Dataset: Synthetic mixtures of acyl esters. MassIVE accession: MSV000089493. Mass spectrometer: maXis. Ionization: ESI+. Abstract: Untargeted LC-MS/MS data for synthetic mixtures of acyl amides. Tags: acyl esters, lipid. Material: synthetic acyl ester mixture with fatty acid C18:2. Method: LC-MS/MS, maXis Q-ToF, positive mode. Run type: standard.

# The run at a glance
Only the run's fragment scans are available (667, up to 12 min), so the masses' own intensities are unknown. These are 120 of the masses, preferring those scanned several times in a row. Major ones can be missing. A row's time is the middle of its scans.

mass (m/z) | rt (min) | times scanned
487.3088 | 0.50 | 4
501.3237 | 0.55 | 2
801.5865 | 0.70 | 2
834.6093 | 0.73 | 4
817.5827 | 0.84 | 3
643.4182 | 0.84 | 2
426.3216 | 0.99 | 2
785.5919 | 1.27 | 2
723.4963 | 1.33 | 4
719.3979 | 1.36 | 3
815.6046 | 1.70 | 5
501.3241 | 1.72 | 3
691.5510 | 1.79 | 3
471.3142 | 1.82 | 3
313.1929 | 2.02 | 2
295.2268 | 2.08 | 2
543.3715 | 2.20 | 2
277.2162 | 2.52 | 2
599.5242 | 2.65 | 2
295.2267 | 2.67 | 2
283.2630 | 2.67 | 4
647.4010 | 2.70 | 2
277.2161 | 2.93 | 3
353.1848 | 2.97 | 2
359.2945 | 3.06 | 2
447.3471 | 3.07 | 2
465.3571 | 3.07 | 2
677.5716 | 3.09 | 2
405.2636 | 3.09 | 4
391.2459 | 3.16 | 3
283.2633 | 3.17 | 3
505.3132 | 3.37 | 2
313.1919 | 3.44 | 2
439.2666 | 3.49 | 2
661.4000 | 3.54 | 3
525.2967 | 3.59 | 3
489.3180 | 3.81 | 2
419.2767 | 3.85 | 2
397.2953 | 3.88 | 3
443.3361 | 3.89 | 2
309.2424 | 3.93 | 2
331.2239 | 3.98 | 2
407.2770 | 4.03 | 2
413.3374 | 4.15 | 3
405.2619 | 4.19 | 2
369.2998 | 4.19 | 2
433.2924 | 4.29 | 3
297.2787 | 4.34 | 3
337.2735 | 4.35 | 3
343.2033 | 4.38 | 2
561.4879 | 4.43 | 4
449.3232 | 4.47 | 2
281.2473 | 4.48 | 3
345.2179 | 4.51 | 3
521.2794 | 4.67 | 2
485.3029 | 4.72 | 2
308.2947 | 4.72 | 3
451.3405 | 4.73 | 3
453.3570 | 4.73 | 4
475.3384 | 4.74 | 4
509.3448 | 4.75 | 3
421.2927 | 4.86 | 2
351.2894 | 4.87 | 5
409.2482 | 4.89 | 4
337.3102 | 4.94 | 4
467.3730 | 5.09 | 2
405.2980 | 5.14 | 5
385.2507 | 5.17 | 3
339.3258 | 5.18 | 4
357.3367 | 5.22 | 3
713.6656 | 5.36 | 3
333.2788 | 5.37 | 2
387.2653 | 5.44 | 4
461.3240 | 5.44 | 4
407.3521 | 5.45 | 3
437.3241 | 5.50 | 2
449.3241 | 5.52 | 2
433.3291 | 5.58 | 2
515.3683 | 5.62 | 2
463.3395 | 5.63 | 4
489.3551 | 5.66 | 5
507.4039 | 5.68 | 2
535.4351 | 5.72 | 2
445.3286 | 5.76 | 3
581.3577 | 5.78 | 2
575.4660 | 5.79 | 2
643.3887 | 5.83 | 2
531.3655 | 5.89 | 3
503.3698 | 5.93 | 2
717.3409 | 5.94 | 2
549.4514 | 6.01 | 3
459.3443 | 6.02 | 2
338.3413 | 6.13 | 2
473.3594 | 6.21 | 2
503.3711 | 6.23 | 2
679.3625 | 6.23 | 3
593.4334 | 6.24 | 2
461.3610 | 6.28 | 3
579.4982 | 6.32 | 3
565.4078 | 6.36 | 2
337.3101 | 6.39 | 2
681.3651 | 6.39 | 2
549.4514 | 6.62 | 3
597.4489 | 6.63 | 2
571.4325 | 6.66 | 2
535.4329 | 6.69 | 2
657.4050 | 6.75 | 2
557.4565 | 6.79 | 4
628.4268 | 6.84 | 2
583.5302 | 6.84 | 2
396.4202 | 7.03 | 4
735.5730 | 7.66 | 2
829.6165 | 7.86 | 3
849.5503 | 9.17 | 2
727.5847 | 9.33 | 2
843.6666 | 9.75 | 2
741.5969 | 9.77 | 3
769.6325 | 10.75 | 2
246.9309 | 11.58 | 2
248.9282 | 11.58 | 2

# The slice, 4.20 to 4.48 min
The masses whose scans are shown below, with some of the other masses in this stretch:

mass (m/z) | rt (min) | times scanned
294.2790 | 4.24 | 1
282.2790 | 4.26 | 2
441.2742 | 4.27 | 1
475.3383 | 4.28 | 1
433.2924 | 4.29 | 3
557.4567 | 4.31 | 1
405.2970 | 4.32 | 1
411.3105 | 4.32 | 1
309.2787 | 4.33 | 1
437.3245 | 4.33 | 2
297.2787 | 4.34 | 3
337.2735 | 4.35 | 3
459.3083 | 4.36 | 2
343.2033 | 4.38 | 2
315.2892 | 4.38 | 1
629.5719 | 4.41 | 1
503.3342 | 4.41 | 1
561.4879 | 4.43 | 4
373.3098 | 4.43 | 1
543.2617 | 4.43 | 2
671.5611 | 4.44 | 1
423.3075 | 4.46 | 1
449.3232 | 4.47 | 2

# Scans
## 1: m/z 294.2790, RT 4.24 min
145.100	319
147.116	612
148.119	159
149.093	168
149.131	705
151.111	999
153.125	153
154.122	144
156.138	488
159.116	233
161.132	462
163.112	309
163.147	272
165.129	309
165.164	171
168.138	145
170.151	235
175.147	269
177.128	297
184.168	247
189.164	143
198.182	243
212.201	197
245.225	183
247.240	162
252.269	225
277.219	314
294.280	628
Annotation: Composition C19H36NO+; not identified further. Confidence 0.91.
Peaks: 154.122: C9H16NO+ | 156.138: C9H18NO+ | 165.164: C12H21+ | 168.138: C10H18NO+ | 212.201: C13H26NO+ loss of C6H10 | 245.225: C18H29+ | 252.269: C17H34N+ loss of C2H2O | 294.280: C19H36NO+ precursor

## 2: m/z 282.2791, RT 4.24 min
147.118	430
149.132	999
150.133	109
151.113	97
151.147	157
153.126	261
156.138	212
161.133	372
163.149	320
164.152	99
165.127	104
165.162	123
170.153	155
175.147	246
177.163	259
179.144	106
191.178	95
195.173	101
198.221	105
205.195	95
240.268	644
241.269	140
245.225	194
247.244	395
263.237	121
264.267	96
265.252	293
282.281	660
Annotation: Neutral losses: NH3 to 265.252, C2H2O to 240.268. Fragments with one fitting formula: 156.138 C9H18NO+.

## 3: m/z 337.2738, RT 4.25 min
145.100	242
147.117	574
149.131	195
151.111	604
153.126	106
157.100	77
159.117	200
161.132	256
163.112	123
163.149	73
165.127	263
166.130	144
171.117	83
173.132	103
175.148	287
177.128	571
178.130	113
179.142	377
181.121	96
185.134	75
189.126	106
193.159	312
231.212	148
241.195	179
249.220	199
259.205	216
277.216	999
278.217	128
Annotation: C21H37O3+; most likely C21H36O3 as [M+H]+. No structure assigned. Confidence 0.82.
Peaks: 171.117: C13H15+ | 173.132: C13H17+ | 177.128: C12H17O+ | 179.142: C12H19O+ | 181.121: C11H17O2+ | 193.159: C13H21O+ | 241.195: C18H25+ | 249.220: C17H29O+ loss of C4H8O2 | 259.205: C18H27O+

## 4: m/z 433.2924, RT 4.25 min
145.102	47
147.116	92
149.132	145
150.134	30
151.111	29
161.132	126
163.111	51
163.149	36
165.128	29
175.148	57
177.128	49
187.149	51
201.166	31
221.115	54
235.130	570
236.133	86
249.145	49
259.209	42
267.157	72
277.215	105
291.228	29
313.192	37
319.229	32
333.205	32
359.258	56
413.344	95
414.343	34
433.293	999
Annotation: C24H42NaO5+; most likely C24H42O5 as [M+Na]+. No structure assigned. This ion alone may not settle the call. Confidence 0.73.
Peaks: 221.115: C11H18NaO3+ | 235.130: C12H20NaO3+ | 249.145: C13H22NaO3+ | 267.157: C13H24NaO4+ | 291.228: C17H32NaO2+ | 359.258: C23H35O3+ | 433.293: C24H42NaO5+ precursor

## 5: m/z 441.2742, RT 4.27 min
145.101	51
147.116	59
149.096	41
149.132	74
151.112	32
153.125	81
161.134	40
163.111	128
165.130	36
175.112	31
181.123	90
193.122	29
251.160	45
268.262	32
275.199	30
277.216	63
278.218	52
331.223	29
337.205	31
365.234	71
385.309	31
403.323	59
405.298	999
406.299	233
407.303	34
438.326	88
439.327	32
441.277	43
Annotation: No confident match or formula.

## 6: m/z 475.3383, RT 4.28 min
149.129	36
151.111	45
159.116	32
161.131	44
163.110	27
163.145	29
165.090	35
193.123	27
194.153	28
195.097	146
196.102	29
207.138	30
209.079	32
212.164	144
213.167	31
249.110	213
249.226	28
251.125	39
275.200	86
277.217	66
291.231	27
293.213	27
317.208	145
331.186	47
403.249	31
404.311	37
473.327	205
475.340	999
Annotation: No confident match or formula.

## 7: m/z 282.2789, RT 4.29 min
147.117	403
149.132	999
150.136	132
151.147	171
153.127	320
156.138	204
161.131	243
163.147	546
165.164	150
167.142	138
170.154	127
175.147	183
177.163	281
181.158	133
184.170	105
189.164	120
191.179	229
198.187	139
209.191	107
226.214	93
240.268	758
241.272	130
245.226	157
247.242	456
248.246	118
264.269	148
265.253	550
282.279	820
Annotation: C18H36NO+; most likely C18H35NO as [M+H]+. No structure assigned. Confidence 0.90.
Peaks: 151.147: C11H19+ | 156.138: C9H18NO+ | 165.164: C12H21+ | 167.142: C11H19O+ | 170.154: C10H20NO+ | 181.158: C12H21O+ | 184.170: C11H22NO+ loss of C7H14 | 240.268: C16H34N+ loss of C2H2O | 247.242: C18H31+ loss of H2O + NH3 | 264.269: C18H34N+ loss of H2O | 265.253: C18H33O+ loss of NH3 | 282.279: C18H36NO+ precursor

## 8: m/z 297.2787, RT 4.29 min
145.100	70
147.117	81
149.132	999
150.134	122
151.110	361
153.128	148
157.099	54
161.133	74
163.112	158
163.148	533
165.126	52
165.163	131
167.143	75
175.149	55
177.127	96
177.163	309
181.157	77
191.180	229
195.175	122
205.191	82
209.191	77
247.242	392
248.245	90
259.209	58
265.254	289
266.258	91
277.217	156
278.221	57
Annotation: C19H37O2+; most likely C19H36O2 as [M+H]+. No structure assigned. This scan alone may not settle the call. Confidence 0.87.
Peaks: 165.163: C12H21+ | 167.143: C11H19O+ | 195.175: C13H23O+ | 247.242: C18H31+

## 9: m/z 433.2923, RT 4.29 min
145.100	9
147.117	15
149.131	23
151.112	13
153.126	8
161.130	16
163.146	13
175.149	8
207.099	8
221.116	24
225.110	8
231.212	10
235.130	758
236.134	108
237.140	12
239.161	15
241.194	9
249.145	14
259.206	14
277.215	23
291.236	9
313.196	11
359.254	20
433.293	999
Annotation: C24H42NaO5+; most likely C24H42O5 as [M+Na]+. No structure assigned. This ion alone may not settle the call. Confidence 0.73.
Peaks: 235.130: C12H20NaO3+ | 433.293: C24H42NaO5+ precursor

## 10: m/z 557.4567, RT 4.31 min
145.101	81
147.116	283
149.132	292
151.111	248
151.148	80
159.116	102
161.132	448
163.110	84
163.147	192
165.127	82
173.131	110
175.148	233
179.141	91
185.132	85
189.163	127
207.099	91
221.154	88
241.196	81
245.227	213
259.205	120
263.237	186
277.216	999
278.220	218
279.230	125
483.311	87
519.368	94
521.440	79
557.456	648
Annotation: Composition C36H61O4+; not identified further. Confidence 0.99.
Peaks: 151.148: C11H19+ | 173.131: C13H17+ | 185.132: C14H17+ | 189.163: C14H21+ | 221.154: C14H21O2+ | 245.227: C18H29+ | 259.205: C18H27O+ | 263.237: C18H31O+ | 279.230: C18H31O2+ | 557.456: C36H61O4+ precursor

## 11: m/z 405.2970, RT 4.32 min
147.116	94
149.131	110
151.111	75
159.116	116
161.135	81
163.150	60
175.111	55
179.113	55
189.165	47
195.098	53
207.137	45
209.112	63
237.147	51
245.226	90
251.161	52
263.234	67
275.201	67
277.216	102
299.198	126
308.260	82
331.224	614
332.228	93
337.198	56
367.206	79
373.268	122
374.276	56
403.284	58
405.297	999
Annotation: No confident match or formula.

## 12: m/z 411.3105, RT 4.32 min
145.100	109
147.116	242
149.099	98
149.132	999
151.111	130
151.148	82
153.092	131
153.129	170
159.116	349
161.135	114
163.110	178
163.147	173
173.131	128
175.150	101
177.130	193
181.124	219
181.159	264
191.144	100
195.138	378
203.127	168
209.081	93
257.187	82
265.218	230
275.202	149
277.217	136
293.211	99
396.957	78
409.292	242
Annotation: Appears at about the same time as scan 4, and together they fit one molecule, C24H42O5, as [M+Na]+ there and [M+H]+ here. So this ion is probably C24H43O5+.
Peaks: 151.148: C11H19+ | 173.131: C13H17+ | 181.159: C12H21O+ | 195.138: C12H19O2+ | 203.127: C10H19O4+ | 209.081: C11H13O4+ | 293.211: C18H29O3+

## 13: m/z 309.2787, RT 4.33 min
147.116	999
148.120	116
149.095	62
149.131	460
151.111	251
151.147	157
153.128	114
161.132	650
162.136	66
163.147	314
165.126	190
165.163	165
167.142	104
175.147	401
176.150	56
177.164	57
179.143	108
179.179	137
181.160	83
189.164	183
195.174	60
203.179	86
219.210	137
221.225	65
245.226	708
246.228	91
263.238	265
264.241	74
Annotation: Tentatively the lipid FA 18:2 ethyl ester (C20H36O2, [M+H]+). Confidence 0.60.
Peaks: 151.147: C11H19+ | 165.163: C12H21+ | 167.142: C11H19O+ | 179.143: C12H19O+ | 179.179: C13H23+ | 195.174: C13H23O+ | 219.210: C16H27+ loss of C4H10O2 | 245.226: C18H29+ | 263.238: C18H31O+ loss of C2H6O

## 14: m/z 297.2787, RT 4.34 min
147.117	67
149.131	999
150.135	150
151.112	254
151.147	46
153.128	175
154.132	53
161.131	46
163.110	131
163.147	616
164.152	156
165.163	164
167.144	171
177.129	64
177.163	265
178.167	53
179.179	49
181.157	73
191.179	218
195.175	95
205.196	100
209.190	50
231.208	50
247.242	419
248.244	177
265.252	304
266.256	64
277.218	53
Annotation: C19H37O2+; most likely C19H36O2 as [M+H]+. No structure assigned. This scan alone may not settle the call. Confidence 0.87.
Peaks: 151.147: C11H19+ | 165.163: C12H21+ | 179.179: C13H23+ | 195.175: C13H23O+ | 209.190: C14H25O+ loss of C5H12O | 247.242: C18H31+ | 265.252: C18H33O+ loss of CH4O

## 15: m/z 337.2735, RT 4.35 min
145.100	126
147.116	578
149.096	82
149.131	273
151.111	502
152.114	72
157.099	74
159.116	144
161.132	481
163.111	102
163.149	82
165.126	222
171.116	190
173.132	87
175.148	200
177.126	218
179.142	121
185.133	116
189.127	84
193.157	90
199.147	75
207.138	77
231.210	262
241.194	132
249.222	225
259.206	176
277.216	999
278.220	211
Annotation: C21H37O3+; most likely C21H36O3 as [M+H]+. No structure assigned. Confidence 0.83.
Peaks: 149.096: C10H13O+ | 171.116: C13H15+ | 173.132: C13H17+ | 179.142: C12H19O+ | 185.133: C14H17+ | 207.138: C13H19O2+ | 231.210: C17H27+ | 241.194: C18H25+ | 249.222: C17H29O+ loss of C4H8O2 | 259.206: C18H27O+

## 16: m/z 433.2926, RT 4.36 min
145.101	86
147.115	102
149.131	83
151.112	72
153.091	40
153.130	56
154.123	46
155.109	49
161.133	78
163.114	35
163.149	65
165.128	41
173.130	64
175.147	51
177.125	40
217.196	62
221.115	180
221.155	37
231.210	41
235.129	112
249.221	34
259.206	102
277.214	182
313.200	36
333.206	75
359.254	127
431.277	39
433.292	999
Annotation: Ion formula probably C24H42NaO5+. Confidence 0.59.
Peaks: 153.091: C9H13O2+ | 177.125: C10H18NaO+ | 221.115: C11H18NaO3+ | 231.210: C17H27+ | 235.129: C12H20NaO3+ | 249.221: C17H29O+ | 259.206: C18H27O+ | 313.200: C17H29O5+ | 359.254: C21H36NaO3+ loss of C3H6O2 | 433.292: C24H42NaO5+ precursor

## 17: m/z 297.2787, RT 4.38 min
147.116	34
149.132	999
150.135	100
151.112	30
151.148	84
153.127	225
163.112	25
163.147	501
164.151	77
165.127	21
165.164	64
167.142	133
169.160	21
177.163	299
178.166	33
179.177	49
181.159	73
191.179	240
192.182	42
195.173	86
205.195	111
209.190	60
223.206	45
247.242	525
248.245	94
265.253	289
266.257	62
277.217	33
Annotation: C19H37O2+; most likely C19H36O2 as [M+H]+. No structure assigned. Confidence 0.96.
Peaks: 151.148: C11H19+ | 165.164: C12H21+ | 167.142: C11H19O+ | 181.159: C12H21O+ | 195.173: C13H23O+ | 209.190: C14H25O+ loss of C5H12O | 223.206: C15H27O+ loss of C4H10O | 247.242: C18H31+ | 265.253: C18H33O+ loss of CH4O

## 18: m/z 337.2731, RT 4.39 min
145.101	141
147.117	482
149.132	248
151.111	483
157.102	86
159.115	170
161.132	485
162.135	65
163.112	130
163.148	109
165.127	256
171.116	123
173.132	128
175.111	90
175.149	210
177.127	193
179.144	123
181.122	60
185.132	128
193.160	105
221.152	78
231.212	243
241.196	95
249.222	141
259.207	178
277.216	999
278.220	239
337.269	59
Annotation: C21H37O3+; most likely C21H36O3 as [M+H]+. No structure assigned. Confidence 0.83.
Peaks: 171.116: C13H15+ | 173.132: C13H17+ | 175.111: C12H15O+ | 177.127: C12H17O+ | 181.122: C11H17O2+ | 185.132: C14H17+ | 221.152: C14H21O2+ | 249.222: C17H29O+ loss of C4H8O2

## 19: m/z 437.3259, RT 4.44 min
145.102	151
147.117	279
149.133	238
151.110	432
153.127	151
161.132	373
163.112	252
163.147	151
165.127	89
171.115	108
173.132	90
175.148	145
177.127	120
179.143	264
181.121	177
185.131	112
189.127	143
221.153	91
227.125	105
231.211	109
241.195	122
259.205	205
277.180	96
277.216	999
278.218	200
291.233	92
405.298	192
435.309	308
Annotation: Ion formula probably C26H45O5+. Confidence 0.68.
Peaks: 173.132: C13H17+ | 177.127: C12H17O+ | 179.143: C12H19O+ | 181.121: C11H17O2+ | 185.131: C14H17+ | 189.127: C13H17O+ | 221.153: C14H21O2+ | 231.211: C17H27+ | 259.205: C18H27O+ | 277.180: C17H25O3+ | 405.298: C25H41O4+ loss of CH4O
Chance of each structure for C26H44O5 [M+H]+: 38% Xestin A, CC=CC=CCCCCCCCCCCCCCC1(OC)C=CC(CC(=O)OC)OO1 | 62% something else

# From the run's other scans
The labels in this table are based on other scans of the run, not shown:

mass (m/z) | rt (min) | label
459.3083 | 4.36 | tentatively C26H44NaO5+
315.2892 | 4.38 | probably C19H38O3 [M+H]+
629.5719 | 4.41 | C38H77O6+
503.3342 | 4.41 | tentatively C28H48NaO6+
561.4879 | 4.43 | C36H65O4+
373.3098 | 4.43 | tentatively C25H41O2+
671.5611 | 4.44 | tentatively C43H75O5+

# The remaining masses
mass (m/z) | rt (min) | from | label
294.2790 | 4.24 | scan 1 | C19H36NO+
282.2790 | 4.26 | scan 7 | probably C18H35NO [M+H]+
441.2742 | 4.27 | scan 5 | unknown
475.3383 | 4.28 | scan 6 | unknown
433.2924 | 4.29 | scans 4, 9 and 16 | probably C24H42O5 [M+Na]+
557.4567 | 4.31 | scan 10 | C36H61O4+
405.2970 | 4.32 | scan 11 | unknown
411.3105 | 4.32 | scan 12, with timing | probably [M+H]+ of the molecule that gives 433.2924 (C24H42O5)
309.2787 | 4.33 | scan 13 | tentatively FA 18:2 ethyl ester, C20H36O2 [M+H]+
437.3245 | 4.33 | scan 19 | tentatively C26H45O5+
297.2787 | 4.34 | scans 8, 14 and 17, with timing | probably [M+H-H2O]+ of the molecule that gives 315.2892 (C19H38O3)
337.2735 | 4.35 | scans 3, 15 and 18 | probably C21H36O3 [M+H]+
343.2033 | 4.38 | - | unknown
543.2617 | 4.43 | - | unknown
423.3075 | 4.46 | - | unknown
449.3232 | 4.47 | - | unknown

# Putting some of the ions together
- At 4.29 min, 2 masses probably come from one molecule, C24H42O5: 433.2924 [M+Na]+ and 411.3105 [M+H]+.
- At 4.38 min, 2 masses probably come from one molecule, C19H38O3: 315.2892 [M+H]+ and 297.2787 [M+H-H2O]+.